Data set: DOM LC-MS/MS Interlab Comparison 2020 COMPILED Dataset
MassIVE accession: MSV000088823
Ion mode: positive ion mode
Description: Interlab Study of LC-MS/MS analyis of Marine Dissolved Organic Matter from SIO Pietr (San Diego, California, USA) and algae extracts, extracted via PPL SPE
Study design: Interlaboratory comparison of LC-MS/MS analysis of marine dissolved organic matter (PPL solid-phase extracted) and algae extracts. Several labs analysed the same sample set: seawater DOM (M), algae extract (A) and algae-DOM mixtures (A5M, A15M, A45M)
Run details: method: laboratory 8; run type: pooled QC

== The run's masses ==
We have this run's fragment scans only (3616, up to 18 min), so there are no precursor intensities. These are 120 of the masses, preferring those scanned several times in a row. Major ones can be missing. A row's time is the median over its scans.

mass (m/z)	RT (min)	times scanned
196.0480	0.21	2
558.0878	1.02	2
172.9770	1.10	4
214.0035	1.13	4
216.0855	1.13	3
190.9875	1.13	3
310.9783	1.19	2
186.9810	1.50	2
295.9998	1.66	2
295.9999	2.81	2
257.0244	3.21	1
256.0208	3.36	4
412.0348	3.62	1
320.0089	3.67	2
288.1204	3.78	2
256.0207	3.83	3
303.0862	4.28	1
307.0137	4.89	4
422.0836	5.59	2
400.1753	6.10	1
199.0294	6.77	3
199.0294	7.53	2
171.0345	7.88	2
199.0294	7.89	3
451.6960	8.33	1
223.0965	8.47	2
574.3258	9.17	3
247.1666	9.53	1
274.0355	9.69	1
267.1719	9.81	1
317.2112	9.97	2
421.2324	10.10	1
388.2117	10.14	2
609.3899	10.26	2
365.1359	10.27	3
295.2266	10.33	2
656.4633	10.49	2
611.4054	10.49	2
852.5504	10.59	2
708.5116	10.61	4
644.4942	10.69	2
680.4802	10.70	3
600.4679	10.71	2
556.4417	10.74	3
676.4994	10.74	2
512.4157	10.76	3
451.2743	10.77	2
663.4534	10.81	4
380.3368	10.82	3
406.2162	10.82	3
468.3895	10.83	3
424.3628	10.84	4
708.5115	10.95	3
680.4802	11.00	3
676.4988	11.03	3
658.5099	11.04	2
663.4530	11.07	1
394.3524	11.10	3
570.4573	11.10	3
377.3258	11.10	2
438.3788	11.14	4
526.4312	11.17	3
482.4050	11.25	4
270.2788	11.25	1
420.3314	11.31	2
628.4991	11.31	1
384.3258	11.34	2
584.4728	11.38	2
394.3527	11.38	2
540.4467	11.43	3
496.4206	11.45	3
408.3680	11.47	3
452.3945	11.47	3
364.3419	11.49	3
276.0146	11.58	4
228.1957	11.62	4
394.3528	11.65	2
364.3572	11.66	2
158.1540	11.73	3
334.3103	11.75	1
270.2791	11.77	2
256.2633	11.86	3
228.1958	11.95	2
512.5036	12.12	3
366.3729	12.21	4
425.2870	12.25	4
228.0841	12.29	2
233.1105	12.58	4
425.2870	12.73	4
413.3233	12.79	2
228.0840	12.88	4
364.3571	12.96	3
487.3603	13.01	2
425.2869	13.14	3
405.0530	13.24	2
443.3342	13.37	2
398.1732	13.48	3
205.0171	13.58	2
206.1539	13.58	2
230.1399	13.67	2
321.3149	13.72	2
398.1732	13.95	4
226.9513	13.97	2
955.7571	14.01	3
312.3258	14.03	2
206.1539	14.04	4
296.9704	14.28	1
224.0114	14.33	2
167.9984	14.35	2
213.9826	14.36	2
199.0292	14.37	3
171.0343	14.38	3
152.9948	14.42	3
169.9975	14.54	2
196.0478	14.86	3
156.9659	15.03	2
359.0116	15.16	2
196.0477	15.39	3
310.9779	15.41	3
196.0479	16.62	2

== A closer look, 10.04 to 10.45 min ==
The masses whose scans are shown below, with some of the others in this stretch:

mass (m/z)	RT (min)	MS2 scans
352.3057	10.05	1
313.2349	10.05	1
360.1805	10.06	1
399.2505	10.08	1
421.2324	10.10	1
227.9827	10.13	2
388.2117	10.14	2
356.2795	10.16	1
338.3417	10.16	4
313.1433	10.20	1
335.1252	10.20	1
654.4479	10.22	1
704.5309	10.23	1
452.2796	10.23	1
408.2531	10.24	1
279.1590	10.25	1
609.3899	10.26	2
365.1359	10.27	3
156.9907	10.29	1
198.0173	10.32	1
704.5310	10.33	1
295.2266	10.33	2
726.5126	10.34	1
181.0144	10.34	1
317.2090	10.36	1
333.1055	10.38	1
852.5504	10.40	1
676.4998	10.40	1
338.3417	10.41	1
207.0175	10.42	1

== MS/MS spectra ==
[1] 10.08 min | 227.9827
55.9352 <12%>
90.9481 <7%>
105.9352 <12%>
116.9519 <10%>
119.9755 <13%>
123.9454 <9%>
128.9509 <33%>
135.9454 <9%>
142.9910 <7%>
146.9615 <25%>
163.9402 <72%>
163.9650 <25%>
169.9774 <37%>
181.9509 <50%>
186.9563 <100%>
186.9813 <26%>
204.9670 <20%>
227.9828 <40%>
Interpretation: Likely inorganic or metal-containing ion.

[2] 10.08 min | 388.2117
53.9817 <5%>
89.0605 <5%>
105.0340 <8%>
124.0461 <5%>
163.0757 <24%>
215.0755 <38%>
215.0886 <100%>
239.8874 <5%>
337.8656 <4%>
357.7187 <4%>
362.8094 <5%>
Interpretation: Ion formula probably C22H30NO5+. This scan alone may not settle the call. Much of the strong signal is not assigned to this ion.

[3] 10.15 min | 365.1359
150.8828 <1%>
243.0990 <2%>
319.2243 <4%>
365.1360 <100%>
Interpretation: Ion formula probably C20H22NaO5+.

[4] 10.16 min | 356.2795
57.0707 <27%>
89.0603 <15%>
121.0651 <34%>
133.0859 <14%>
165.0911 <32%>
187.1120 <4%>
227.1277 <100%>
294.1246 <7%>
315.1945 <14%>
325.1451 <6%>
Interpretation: [M+NH4]+ of C20H34O4; best candidate, uncertain: CC(C)(C)CC(C)(C)c1ccc(OCCOCCOCCO)cc1. Likely class: Benzene and substituted derivatives.
Chance of each structure for C20H34O4 [M+NH4]+: CC(C)(C)CC(C)(C)c1ccc(OCCOCCOCCO)cc1 58%; none of these 42%
Peak formulas, by exact mass: 57.0707 C4H9+; 121.0651 C8H9O+; 165.0911 C10H13O2+; 187.1120 C13H15O+; 227.1277 C12H19O4+

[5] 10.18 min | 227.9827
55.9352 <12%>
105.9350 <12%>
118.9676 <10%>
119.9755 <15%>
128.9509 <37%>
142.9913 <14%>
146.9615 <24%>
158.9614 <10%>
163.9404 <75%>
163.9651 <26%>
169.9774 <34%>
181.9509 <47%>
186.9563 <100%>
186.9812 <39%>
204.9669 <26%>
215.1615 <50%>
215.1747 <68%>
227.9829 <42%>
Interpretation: Likely inorganic or metal-containing ion.

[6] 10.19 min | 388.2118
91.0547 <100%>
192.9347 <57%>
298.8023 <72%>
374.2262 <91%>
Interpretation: Ion formula probably C22H30NO5+.

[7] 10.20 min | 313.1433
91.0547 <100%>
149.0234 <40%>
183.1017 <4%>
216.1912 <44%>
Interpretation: [M+H]+ of C19H20O4: Benzyl butyl phthalate, CCCCOC(=O)c1ccccc1C(=O)OCc1ccccc1, or an isomer much like it. Likely class: Benzene and substituted derivatives.
Peak formulas, by exact mass: 91.0547 C7H7+; 149.0234 C8H5O3+; 183.1017 C10H15O3+

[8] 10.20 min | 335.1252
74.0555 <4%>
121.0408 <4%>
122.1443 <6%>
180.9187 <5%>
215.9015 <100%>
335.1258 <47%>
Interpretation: Comes out with scan 7, and together they fit one molecule, C19H20O4, as [M+H]+ there and [M+Na]+ here. So this ion is probably C19H20NaO4+.

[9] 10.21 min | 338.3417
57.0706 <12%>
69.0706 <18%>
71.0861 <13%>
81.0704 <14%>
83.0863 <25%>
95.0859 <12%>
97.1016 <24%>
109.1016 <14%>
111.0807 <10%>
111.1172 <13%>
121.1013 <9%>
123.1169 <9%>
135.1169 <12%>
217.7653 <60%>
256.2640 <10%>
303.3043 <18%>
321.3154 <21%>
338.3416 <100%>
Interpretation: The ion is C22H44NO+. Likely class: Fatty Acyls.
Peak formulas, by exact mass: 57.0706 C4H9+; 69.0706 C5H9+; 71.0861 C5H11+; 81.0704 C6H9+; 83.0863 C6H11+; 95.0859 C7H11+; 97.1016 C7H13+; 109.1016 C8H13+; 111.0807 C7H11O+; 111.1172 C8H15+; 121.1013 C9H13+; 123.1169 C9H15+; 135.1169 C10H15+; 256.2640 C16H34NO+ loss of C6H10; 321.3154 C22H41O+ loss of NH3; 338.3416 C22H44NO+ precursor

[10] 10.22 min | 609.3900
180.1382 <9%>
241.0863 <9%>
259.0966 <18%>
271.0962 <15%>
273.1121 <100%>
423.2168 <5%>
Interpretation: Tentatively COc1cc(CNC(=O)CCCCC=CC(C)C)cc(-c2cc(CNC(=O)CCCCC=CC(C)C)cc(OC)c2O)c1O or a related isomer (C36H52N2O6, [M+H]+).
Chance of each structure for C36H52N2O6 [M+H]+: COc1cc(CNC(=O)CCCCC=CC(C)C)cc(-c2cc(CNC(=O)CCCCC=CC(C)C)cc(OC)c2O)c1O 49%; COc1c(O)ccc(CNC(=O)CCCCC=CC(C)C)c1-c1c(CNC(=O)CCCCC=CC(C)C)ccc(O)c1OC 6%; COc1cc(CNC(=O)CCCCC=CC(C)C)cc(-c2c(CNC(=O)CCCCC=CC(C)C)ccc(O)c2OC)c1O 6%; COc1cc(CNC(=O)CCCCC=CC(C)C)ccc1Oc1cc(CNC(=O)CCCCC=CC(C)C)cc(OC)c1O 5%; none of these 34%
Peak formulas, by exact mass: 180.1382 C11H18NO+; 241.0863 C15H13O3+; 259.0966 C15H15O4+; 273.1121 C16H17O4+; 423.2168 C26H31O5+

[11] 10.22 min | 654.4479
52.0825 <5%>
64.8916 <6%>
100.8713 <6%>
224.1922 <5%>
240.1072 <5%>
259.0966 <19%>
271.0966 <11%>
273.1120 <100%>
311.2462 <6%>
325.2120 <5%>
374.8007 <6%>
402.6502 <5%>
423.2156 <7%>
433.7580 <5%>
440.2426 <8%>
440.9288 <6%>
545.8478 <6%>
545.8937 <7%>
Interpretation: Ion formula probably C38H60N3O6+. This ion alone may not settle the call.
Peak formulas, by exact mass: 259.0966 C15H15O4+; 271.0966 C16H15O4+; 273.1120 C16H17O4+; 325.2120 C17H29N2O4+

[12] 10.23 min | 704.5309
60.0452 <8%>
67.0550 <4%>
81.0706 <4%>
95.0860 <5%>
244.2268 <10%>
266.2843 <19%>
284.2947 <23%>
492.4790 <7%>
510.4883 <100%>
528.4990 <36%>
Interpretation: Tentatively Alpha-Galactouronosylceramide II, CCCCCCCCCCCCCCCC(O)C(COC1OC(C(=O)O)C(O)C(O)C1O)NC(=O)C(O)CCCCCCCCCCCC or a related isomer (C38H73NO10, [M+H]+). Likely class: Sphingolipids.
Peak formulas, by exact mass: 60.0452 C2H6NO+; 67.0550 C5H7+; 81.0706 C6H9+; 95.0860 C7H11+; 244.2268 C14H30NO2+; 266.2843 C18H36N+; 284.2947 C18H38NO+; 492.4790 C32H62NO2+; 510.4883 C32H64NO3+; 528.4990 C32H66NO4+

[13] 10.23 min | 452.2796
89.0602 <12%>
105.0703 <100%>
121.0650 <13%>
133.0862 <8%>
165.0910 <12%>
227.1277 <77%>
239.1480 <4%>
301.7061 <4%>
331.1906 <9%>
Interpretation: Formula C28H37NO4 ([M+H]+), rings plus double bonds: 11. No structure assigned.
Peak formulas, by exact mass: 105.0703 C8H9+; 121.0650 C8H9O+; 165.0910 C10H13O2+; 227.1277 C12H19O4+; 331.1906 C20H27O4+

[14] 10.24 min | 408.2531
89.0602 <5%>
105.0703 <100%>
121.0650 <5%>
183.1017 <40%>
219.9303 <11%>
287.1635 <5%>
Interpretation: Ion formula probably C26H34NO3+.
Peak formulas, by exact mass: 105.0703 C8H9+; 121.0650 C8H9O+; 183.1017 C10H15O3+

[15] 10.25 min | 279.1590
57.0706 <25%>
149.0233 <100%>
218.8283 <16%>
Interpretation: Tentatively Dibutyl phthalate, CCCCOC(=O)c1ccccc1C(=O)OCCCC or a related isomer (C16H22O4, [M+H]+). Likely class: Benzene and substituted derivatives.
Peak formulas, by exact mass: 57.0706 C4H9+; 149.0233 C8H5O3+

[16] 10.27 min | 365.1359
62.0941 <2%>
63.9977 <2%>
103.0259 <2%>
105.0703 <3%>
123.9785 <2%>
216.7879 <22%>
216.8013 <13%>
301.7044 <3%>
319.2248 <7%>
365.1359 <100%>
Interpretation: The ion is C20H22NaO5+. This ion alone may not settle the call.

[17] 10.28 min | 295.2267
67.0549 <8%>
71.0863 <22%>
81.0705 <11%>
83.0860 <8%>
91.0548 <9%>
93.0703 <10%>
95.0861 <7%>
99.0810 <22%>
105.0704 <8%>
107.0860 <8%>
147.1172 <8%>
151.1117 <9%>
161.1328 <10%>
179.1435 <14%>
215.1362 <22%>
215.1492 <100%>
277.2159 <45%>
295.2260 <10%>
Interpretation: The ion is C18H31O3+.

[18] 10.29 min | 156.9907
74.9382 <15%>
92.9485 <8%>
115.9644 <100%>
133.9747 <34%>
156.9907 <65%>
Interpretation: Likely inorganic or metal-containing ion.

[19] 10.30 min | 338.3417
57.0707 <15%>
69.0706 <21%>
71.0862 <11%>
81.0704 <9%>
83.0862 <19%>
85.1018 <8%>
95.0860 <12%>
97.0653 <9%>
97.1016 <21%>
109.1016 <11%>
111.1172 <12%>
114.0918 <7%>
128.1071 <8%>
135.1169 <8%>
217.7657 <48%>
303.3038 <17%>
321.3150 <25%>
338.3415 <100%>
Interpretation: Tentatively the lipid FA 22:1 amide (C22H43NO, [M+H]+).
Peak formulas, by exact mass: 57.0707 C4H9+; 69.0706 C5H9+; 71.0862 C5H11+; 81.0704 C6H9+; 83.0862 C6H11+; 85.1018 C6H13+; 95.0860 C7H11+; 97.0653 C6H9O+; 97.1016 C7H13+; 109.1016 C8H13+; 111.1172 C8H15+; 114.0918 C6H12NO+; 128.1071 C7H14NO+; 135.1169 C10H15+; 321.3150 C22H41O+ loss of NH3; 338.3415 C22H44NO+ precursor

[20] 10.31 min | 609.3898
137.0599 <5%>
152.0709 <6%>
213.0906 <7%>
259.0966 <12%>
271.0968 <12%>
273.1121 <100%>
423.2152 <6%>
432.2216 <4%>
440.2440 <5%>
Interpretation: Tentatively COc1cc(CNC(=O)CCCCC=CC(C)C)cc(-c2cc(CNC(=O)CCCCC=CC(C)C)cc(OC)c2O)c1O or a related isomer (C36H52N2O6, [M+H]+).
Chance of each structure for C36H52N2O6 [M+H]+: COc1cc(CNC(=O)CCCCC=CC(C)C)cc(-c2cc(CNC(=O)CCCCC=CC(C)C)cc(OC)c2O)c1O 48%; COc1c(O)ccc(CNC(=O)CCCCC=CC(C)C)c1-c1c(CNC(=O)CCCCC=CC(C)C)ccc(O)c1OC 6%; COc1cc(CNC(=O)CCCCC=CC(C)C)cc(-c2c(CNC(=O)CCCCC=CC(C)C)ccc(O)c2OC)c1O 6%; COc1cc(CNC(=O)CCCCC=CC(C)C)ccc1Oc1cc(CNC(=O)CCCCC=CC(C)C)cc(OC)c1O 5%; none of these 35%
Peak formulas, by exact mass: 137.0599 C8H9O2+; 152.0709 C8H10NO2+; 213.0906 C14H13O2+; 259.0966 C15H15O4+; 271.0968 C16H15O4+; 273.1121 C16H17O4+; 440.2440 C26H34NO5+

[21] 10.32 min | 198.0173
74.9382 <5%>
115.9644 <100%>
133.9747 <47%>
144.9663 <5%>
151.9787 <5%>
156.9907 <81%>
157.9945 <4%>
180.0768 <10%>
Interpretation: Likely inorganic or metal-containing ion.

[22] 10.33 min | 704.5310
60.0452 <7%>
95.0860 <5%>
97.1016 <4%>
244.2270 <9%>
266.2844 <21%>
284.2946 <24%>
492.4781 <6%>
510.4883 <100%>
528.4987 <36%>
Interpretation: Tentatively Alpha-Galactouronosylceramide II, CCCCCCCCCCCCCCCC(O)C(COC1OC(C(=O)O)C(O)C(O)C1O)NC(=O)C(O)CCCCCCCCCCCC or a related isomer (C38H73NO10, [M+H]+). Likely class: Sphingolipids.
Peak formulas, by exact mass: 60.0452 C2H6NO+; 95.0860 C7H11+; 97.1016 C7H13+; 244.2270 C14H30NO2+; 266.2844 C18H36N+; 284.2946 C18H38NO+; 492.4781 C32H62NO2+; 510.4883 C32H64NO3+; 528.4987 C32H66NO4+

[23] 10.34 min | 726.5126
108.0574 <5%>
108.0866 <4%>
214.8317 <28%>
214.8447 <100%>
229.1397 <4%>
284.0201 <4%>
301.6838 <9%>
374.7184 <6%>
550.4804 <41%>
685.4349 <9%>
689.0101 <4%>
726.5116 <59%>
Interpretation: The ion is C38H73NNaO10+. This ion alone may not settle the call. Much of the strong signal is not assigned to this ion.

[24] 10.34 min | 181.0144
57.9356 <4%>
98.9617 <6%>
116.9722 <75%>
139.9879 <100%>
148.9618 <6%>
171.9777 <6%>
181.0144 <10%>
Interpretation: Likely inorganic or metal-containing ion.

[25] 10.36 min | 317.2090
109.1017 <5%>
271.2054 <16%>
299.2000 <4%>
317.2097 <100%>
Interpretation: The ion is C18H30NaO3+. This ion alone may not settle the call.

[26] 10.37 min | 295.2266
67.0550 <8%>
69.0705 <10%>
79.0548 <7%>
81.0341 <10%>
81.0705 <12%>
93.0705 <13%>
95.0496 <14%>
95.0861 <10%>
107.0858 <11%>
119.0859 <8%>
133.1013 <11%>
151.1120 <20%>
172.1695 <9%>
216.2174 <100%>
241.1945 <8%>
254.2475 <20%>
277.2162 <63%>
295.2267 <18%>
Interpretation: The ion is C18H31O3+.
Peak formulas, by exact mass: 67.0550 C5H7+; 69.0705 C5H9+; 79.0548 C6H7+; 81.0341 C5H5O+; 81.0705 C6H9+; 93.0705 C7H9+; 95.0496 C6H7O+; 95.0861 C7H11+; 107.0858 C8H11+; 119.0859 C9H11+; 133.1013 C10H13+; 151.1120 C10H15O+; 277.2162 C18H29O2+ loss of H2O; 295.2267 C18H31O3+ precursor

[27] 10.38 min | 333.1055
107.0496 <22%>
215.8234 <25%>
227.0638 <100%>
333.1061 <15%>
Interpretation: Likely formula C20H16N2OS ([M+H]+, ion C20H17N2OS+). This scan alone may not settle the call.
Chance of each structure for C20H16N2OS [M+H]+: 2-[[4-(1,3-benzothiazol-2-yl)anilino]methyl]phenol, Oc1ccccc1CNc1ccc(-c2nc3ccccc3s2)cc1 7%; Oc1ccccc1CNc1ccccc1-c1nc2ccccc2s1 (in silico) 4%; none of these 89%
Peak formulas, by exact mass: 107.0496 C7H7O+; 227.0638 C13H11N2S+; 333.1061 C20H17N2OS+ precursor

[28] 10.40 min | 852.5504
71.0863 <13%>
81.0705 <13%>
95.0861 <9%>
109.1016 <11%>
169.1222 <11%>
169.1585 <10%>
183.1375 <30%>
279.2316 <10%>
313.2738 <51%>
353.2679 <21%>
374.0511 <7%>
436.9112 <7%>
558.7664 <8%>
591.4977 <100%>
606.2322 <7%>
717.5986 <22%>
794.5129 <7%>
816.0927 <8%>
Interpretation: Not annotated.

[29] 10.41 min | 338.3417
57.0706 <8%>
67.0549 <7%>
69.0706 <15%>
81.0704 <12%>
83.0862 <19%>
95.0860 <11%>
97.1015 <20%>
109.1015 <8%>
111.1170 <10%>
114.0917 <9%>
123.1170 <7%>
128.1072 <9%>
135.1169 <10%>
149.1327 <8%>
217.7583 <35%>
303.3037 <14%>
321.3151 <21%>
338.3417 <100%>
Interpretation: The ion is C22H44NO+. Likely class: Fatty Acyls.
Peak formulas, by exact mass: 57.0706 C4H9+; 67.0549 C5H7+; 69.0706 C5H9+; 81.0704 C6H9+; 83.0862 C6H11+; 95.0860 C7H11+; 97.1015 C7H13+; 109.1015 C8H13+; 111.1170 C8H15+; 114.0917 C6H12NO+; 123.1170 C9H15+; 128.1072 C7H14NO+; 135.1169 C10H15+; 149.1327 C11H17+; 321.3151 C22H41O+ loss of NH3; 338.3417 C22H44NO+ precursor

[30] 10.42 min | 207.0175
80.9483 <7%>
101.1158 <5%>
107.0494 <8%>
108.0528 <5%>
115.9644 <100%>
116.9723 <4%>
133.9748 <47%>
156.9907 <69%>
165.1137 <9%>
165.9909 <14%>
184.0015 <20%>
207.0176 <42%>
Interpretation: No annotation.

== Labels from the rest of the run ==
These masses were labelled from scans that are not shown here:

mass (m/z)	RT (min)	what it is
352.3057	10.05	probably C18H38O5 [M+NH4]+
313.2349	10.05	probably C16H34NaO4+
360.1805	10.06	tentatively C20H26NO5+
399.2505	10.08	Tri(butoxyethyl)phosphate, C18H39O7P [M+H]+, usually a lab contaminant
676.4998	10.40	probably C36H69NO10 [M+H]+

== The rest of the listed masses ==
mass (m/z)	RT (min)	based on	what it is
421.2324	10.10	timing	probably [M+Na]+ of the molecule that gives 399.2505 (Tri(butoxyethyl)phosphate), usually a lab contaminant
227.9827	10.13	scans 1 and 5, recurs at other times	probably an inorganic or metal-containing ion (perhaps background, or a peak's tail)
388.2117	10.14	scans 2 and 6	tentatively C22H30NO5+ (the spectrum may be mixed)
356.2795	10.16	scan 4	tentatively CC(C)(C)CC(C)(C)c1ccc(OCCOCCOCCO)cc1, C20H34O4 [M+NH4]+, usually a lab contaminant
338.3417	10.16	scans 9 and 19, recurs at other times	tentatively FA 22:1 amide, C22H43NO [M+H]+, usually a lab contaminant (perhaps background, or a peak's tail)
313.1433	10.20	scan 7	Benzyl butyl phthalate or an isomer, C19H20O4 [M+H]+, usually a lab contaminant
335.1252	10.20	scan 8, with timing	probably [M+Na]+ of the molecule that gives 313.1433 (Benzyl butyl phthalate or an isomer), usually a lab contaminant
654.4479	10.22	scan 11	tentatively C38H60N3O6+
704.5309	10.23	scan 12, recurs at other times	tentatively Alpha-Galactouronosylceramide II or an isomer, C38H73NO10 [M+H]+ (perhaps background, or a peak's tail)
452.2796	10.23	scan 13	probably C28H37NO4 [M+H]+
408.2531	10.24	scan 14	tentatively C26H34NO3+
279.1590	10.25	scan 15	tentatively Dibutyl phthalate or an isomer, C16H22O4 [M+H]+, usually a lab contaminant
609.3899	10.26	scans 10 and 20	tentatively COc1cc(CNC(=O)CCCCC=CC(C)C)cc(-c2cc(CNC(=O)CCCCC=CC(C)C)cc(OC)c2O)c1O or an isomer, C36H52N2O6 [M+H]+
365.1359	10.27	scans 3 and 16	tentatively C20H22NaO5+
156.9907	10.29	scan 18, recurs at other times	probably an inorganic or metal-containing ion (perhaps background, or a peak's tail)
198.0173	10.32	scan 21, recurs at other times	probably an inorganic or metal-containing ion (perhaps background, or a peak's tail)
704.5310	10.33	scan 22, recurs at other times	tentatively Alpha-Galactouronosylceramide II or an isomer, C38H73NO10 [M+H]+ (perhaps background, or a peak's tail)
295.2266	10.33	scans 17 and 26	probably C18H31O3+
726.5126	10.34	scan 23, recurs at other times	probably C38H73NNaO10+ (the spectrum may be mixed) (perhaps background, or a peak's tail)
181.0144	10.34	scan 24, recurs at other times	probably an inorganic or metal-containing ion (perhaps background, or a peak's tail)
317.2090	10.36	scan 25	probably C18H30NaO3+
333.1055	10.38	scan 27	probably C20H16N2OS [M+H]+
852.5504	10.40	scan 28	unassigned
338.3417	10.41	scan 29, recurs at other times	C22H44NO+ (perhaps background, or a peak's tail)
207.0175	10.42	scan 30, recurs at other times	unassigned (perhaps background, or a peak's tail)

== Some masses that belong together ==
- At 10.08 min, 2 masses probably come from one molecule, Tri(butoxyethyl)phosphate (C18H39O7P), usually a lab contaminant: 399.2505 [M+H]+ and 421.2324 [M+Na]+.
- At 10.20 min, 2 masses probably come from one molecule, Benzyl butyl phthalate or an isomer (C19H20O4), usually a lab contaminant: 313.1433 [M+H]+ and 335.1252 [M+Na]+.